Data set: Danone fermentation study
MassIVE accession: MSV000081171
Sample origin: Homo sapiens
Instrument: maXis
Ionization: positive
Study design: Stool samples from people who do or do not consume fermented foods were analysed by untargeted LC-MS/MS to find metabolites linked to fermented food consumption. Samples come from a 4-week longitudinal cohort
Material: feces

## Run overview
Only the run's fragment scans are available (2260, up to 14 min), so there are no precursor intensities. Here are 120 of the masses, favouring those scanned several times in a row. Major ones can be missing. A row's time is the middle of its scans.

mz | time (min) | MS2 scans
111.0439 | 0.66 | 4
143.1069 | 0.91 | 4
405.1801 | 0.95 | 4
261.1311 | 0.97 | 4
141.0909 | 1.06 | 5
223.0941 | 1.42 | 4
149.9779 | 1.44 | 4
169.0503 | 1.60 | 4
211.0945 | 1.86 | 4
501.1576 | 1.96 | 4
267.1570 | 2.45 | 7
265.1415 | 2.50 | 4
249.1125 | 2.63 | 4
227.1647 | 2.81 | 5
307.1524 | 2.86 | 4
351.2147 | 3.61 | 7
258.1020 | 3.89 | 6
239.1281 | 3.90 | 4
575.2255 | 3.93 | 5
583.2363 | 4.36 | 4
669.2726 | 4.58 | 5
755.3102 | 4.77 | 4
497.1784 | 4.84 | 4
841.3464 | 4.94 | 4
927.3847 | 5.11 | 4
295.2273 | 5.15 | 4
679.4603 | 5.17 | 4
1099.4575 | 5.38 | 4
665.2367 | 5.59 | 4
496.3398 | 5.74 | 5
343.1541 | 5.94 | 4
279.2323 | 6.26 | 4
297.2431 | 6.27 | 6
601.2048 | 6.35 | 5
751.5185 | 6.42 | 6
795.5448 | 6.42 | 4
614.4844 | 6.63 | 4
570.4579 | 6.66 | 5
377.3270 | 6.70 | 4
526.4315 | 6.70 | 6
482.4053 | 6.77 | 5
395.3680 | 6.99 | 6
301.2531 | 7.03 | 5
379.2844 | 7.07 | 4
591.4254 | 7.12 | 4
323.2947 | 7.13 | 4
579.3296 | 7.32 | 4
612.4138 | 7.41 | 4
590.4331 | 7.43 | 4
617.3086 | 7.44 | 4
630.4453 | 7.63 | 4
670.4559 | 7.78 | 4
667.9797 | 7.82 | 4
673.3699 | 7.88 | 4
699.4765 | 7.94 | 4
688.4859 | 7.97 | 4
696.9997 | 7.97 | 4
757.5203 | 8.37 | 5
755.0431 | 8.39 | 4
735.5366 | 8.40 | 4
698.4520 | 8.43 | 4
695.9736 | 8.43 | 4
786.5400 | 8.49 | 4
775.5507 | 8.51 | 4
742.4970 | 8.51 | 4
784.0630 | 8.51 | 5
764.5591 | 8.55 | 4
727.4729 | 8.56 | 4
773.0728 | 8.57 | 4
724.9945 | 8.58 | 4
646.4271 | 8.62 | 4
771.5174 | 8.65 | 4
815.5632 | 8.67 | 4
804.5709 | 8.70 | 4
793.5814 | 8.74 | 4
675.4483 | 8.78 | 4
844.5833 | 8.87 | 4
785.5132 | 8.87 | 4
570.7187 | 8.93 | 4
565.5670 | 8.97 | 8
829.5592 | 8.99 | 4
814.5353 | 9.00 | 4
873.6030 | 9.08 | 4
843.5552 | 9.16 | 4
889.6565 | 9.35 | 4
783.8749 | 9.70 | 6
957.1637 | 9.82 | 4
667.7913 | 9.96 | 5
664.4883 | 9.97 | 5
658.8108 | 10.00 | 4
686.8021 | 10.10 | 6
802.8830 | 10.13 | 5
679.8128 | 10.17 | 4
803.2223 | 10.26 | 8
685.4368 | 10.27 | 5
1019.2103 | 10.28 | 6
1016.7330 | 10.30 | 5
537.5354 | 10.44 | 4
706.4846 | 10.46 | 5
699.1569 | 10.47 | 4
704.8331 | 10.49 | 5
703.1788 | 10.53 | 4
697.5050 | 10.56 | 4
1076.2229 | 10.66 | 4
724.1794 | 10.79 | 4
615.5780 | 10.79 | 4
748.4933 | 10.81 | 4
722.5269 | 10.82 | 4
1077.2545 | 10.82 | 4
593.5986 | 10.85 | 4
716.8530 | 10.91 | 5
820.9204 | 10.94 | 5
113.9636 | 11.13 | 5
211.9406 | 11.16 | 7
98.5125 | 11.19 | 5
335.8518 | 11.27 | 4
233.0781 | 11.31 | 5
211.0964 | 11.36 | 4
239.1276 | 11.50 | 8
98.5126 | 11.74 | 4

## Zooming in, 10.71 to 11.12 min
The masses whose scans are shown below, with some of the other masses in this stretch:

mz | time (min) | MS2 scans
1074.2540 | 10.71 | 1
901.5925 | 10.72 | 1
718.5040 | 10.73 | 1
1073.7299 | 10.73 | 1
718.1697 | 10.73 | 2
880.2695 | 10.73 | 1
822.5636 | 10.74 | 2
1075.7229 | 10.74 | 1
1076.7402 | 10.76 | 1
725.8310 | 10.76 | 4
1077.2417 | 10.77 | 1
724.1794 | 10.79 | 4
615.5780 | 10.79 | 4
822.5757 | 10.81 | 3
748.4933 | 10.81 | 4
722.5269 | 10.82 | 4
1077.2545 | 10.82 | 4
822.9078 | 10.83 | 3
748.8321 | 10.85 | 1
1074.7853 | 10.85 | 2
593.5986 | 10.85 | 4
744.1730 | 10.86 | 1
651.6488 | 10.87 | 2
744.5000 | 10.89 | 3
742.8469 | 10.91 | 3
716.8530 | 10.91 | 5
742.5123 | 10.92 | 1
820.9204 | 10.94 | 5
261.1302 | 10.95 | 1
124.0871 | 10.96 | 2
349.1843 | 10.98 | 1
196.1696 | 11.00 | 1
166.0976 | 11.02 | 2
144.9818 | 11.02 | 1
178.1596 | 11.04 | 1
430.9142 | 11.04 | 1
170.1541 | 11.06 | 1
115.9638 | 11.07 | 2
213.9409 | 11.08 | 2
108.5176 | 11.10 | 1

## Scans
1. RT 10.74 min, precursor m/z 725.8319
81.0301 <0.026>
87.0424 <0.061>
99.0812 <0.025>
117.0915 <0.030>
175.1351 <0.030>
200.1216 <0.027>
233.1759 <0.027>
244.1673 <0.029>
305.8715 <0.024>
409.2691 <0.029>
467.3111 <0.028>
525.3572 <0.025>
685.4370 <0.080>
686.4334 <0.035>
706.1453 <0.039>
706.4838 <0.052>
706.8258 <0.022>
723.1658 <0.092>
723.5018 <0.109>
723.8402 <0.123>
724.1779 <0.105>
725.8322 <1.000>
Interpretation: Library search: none. No formula scored well. By mass alone: 117.0915 C6H13O2+, 99.0812 C6H11O+.

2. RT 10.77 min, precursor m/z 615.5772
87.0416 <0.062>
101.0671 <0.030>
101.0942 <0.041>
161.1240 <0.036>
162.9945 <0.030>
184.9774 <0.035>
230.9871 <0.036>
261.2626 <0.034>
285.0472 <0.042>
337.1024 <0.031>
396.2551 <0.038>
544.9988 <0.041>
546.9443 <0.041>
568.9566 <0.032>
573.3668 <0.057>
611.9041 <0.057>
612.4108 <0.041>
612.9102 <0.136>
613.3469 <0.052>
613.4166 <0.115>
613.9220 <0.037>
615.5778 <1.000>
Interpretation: Ion formula probably C38H76N2NaO2+. Another ion of the same compound would help confirm this.

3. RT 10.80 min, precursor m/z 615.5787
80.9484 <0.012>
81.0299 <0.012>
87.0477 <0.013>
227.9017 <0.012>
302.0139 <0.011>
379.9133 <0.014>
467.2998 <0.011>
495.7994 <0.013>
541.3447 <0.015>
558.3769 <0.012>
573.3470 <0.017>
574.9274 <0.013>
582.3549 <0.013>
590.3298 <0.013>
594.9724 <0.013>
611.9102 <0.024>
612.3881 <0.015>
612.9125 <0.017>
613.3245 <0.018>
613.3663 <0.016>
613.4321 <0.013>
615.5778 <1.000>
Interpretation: Ion formula probably C38H76N2NaO2+. Another ion of the same compound would help confirm this.

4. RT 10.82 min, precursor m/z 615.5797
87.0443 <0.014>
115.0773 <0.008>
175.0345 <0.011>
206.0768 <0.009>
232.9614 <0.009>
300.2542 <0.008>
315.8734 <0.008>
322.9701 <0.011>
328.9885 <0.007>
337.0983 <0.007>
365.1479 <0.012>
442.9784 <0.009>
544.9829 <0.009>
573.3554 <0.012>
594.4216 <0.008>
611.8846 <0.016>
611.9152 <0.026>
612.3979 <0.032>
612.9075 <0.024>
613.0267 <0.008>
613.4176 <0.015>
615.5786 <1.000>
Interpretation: Ion formula probably C38H76N2NaO2+. Another ion of the same compound would help confirm this.

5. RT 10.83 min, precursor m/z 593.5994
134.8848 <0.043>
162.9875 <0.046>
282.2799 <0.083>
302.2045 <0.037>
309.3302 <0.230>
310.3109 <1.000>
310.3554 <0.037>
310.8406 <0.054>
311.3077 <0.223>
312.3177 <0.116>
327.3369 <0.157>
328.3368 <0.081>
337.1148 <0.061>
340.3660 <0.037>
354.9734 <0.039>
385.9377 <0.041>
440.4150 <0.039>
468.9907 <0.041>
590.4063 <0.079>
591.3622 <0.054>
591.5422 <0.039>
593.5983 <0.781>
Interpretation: Ion C38H77N2O2+, likely [M+H]+ of C38H76N2O2; structure open.
Peak formulas, by exact mass: m/z 593.5983 C38H77N2O2+ precursor | m/z 327.3369 C20H43N2O+ | m/z 310.3109 C20H40NO+ | m/z 282.2799 C18H36NO+
Chance of each structure for C38H76N2O2 [M+H]+: 0.48 CCCCCCCCCCCCCCCCCC(=O)NCCNC(=O)CCCCCCCCCCCCCCCCC | 0.07 CC(C)CCCCCCCCCCCCCCC(=O)NCCNC(=O)CCCCCCCCCCCCCCC(C)C | 0.45 none of these

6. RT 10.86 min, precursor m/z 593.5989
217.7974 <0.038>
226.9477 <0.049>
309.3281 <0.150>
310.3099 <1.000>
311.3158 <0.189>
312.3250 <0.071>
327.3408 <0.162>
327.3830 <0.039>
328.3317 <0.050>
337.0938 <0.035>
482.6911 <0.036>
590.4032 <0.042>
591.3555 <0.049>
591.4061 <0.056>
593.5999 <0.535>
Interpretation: Tentatively CCCCCCCCCCCCCCCCCC(=O)NCCNC(=O)CCCCCCCCCCCCCCCCC or a related isomer (C38H76N2O2, [M+H]+). A better scan would help confirm this.
Peak formulas, by exact mass: m/z 593.5999 C38H77N2O2+ precursor | m/z 312.3250 C20H42NO+ | m/z 310.3099 C20H40NO+

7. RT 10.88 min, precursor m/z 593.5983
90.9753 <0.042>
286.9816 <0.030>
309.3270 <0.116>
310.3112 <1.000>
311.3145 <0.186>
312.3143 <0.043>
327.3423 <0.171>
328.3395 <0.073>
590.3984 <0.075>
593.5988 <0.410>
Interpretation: Tentatively CCCCCCCCCCCCCCCCCC(=O)NCCNC(=O)CCCCCCCCCCCCCCCCC or a related isomer (C38H76N2O2, [M+H]+). A better scan would help confirm this.
Peak formulas, by exact mass: m/z 593.5988 C38H77N2O2+ precursor | m/z 310.3112 C20H40NO+ | m/z 309.3270 C20H41N2+

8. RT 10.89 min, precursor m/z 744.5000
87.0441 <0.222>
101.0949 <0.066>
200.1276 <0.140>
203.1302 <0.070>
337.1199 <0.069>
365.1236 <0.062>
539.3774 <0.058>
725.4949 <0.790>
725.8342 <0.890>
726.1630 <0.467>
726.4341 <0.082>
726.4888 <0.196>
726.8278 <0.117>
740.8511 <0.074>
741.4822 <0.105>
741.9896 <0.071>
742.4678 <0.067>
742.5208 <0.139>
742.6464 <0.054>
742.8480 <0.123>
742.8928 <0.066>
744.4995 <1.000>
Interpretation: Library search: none. No formula scored well. Losses from the precursor: H2O to 726.4888. By mass alone: 87.0441 C4H7O2+.

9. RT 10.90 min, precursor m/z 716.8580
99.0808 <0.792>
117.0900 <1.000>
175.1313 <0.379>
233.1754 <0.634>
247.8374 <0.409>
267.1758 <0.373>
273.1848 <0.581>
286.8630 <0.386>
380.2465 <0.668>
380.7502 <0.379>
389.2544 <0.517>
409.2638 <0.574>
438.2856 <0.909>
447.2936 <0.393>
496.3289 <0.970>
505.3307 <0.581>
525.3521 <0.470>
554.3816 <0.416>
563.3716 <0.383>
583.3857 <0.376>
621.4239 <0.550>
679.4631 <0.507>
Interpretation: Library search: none. No formula scored well. By mass alone: 99.0808 C6H11O+.

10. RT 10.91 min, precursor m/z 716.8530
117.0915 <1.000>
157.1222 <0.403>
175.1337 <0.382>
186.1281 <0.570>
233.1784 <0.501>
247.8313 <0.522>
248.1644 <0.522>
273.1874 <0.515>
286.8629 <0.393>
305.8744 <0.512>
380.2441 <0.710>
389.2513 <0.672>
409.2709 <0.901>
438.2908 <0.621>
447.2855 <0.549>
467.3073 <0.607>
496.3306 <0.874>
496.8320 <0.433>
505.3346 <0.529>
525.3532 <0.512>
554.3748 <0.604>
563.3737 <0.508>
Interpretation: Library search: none. No formula scored well. By mass alone: 157.1222 C9H17O2+, 117.0915 C6H13O2+.

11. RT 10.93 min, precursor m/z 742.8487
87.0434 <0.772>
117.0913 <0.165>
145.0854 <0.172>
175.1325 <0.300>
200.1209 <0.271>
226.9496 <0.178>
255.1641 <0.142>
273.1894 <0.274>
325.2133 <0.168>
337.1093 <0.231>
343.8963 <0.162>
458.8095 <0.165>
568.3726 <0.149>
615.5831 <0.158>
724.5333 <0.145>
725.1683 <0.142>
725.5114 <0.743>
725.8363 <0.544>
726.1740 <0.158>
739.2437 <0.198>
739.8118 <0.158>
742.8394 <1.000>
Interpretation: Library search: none. No formula scored well. By mass alone: 117.0913 C6H13O2+, 87.0434 C4H7O2+.

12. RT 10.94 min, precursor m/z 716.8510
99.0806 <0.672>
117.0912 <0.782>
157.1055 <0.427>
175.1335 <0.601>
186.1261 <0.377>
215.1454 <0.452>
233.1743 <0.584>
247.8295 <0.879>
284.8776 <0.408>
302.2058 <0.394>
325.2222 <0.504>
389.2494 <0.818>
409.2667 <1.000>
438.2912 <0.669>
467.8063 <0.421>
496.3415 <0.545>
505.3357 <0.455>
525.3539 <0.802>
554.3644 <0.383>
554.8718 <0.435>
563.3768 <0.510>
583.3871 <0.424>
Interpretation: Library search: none. No formula scored well. By mass alone: 117.0912 C6H13O2+, 99.0806 C6H11O+.

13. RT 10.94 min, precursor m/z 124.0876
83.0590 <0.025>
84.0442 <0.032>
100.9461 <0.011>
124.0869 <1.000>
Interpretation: Ion formula probably C6H10N3+. A better scan would help confirm this.

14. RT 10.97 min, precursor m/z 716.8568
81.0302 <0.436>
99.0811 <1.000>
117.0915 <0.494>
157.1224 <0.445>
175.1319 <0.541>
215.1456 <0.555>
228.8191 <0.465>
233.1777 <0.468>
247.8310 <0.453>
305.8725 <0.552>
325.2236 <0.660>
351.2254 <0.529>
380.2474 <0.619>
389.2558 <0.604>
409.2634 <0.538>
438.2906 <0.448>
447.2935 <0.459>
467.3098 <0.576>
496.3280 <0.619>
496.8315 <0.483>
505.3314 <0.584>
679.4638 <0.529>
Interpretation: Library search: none. No formula scored well. By mass alone: 157.1224 C9H17O2+, 117.0915 C6H13O2+, 99.0811 C6H11O+.

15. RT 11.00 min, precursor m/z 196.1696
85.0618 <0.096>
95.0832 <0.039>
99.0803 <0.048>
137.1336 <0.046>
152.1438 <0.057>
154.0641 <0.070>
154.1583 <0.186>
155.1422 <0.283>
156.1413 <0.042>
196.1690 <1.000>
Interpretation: Ion formula probably C12H22NO+.
Peak formulas, by exact mass: m/z 196.1690 C12H22NO+ precursor | m/z 155.1422 C10H19O+ loss of C2H3N | m/z 154.1583 C10H20N+ loss of C2H2O | m/z 152.1438 C10H18N+ loss of C2H4O | m/z 99.0803 C6H11O+ loss of C6H11N

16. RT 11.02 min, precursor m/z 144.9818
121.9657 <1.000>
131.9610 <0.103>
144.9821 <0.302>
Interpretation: Likely inorganic or metal-containing ion.

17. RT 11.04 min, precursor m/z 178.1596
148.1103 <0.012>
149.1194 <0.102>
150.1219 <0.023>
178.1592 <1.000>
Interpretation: Ion C12H20N+, likely [M+H]+ of C12H19N; structure open. A better scan would help confirm this.
Peak formulas, by exact mass: m/z 178.1592 C12H20N+ precursor | m/z 149.1194 C10H15N+•

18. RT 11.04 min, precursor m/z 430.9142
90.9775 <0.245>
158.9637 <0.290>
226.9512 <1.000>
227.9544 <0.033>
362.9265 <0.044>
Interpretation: Likely salt cluster ion.

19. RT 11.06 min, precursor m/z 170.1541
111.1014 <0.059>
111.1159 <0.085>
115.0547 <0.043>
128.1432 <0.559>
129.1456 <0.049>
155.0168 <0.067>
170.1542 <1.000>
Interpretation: Ion C10H20NO+, likely [M+H]+ of C10H19NO; structure open.
Peak formulas, by exact mass: m/z 170.1542 C10H20NO+ precursor | m/z 128.1432 C8H18N+ loss of C2H2O | m/z 111.1159 C8H15+ loss of C2H5NO

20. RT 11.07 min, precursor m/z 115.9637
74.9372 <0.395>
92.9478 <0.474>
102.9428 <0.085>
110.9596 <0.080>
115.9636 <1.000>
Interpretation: Likely inorganic or metal-containing ion.

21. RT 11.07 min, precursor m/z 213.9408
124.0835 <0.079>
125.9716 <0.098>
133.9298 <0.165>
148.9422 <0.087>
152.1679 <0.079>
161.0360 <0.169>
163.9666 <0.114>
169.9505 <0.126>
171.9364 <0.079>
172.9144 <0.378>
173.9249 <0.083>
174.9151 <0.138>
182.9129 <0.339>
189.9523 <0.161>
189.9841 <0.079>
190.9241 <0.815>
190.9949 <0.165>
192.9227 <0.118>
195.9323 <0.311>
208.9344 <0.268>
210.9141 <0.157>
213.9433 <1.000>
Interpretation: Likely inorganic or metal-containing ion.

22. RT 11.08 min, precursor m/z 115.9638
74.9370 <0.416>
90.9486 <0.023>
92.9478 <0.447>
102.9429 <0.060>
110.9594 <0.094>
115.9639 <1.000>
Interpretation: Likely inorganic or metal-containing ion.

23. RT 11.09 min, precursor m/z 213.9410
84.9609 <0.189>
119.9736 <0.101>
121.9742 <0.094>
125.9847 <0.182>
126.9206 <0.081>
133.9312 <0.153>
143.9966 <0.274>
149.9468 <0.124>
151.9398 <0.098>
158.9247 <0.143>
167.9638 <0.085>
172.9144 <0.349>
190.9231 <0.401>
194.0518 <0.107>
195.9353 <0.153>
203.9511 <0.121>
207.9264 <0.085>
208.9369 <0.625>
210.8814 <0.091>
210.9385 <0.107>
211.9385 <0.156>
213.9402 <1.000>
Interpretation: Likely inorganic or metal-containing ion.

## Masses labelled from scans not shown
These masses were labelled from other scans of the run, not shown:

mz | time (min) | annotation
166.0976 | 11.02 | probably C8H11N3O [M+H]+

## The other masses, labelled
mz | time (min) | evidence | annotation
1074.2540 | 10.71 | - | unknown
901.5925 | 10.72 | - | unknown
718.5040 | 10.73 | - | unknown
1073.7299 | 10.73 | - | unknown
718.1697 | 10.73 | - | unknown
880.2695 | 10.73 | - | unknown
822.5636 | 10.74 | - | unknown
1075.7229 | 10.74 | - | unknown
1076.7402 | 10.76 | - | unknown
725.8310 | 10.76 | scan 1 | unknown
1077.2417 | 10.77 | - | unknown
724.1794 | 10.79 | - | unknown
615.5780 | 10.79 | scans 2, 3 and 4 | tentatively C38H76N2NaO2+
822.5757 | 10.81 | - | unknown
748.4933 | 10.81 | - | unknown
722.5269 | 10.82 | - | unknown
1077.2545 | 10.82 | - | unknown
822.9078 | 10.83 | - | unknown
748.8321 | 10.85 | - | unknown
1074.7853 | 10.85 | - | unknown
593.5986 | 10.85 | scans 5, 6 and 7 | tentatively CCCCCCCCCCCCCCCCCC(=O)NCCNC(=O)CCCCCCCCCCCCCCCCC or an isomer, C38H76N2O2 [M+H]+, usually a lab contaminant
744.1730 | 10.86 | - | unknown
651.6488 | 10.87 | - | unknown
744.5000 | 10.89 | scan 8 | unknown
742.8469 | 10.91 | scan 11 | unknown
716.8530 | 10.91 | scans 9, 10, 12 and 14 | unknown
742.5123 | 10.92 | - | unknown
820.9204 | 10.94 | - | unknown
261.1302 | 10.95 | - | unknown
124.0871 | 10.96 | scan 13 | tentatively C6H10N3+
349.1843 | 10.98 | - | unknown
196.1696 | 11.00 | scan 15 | tentatively C12H22NO+
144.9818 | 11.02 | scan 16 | probably an inorganic or metal-containing ion
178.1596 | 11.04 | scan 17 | probably C12H19N [M+H]+
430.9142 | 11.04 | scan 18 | probably a salt cluster ion
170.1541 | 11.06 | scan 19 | probably C10H19NO [M+H]+
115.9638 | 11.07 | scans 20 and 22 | probably an inorganic or metal-containing ion
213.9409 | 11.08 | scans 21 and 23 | probably an inorganic or metal-containing ion
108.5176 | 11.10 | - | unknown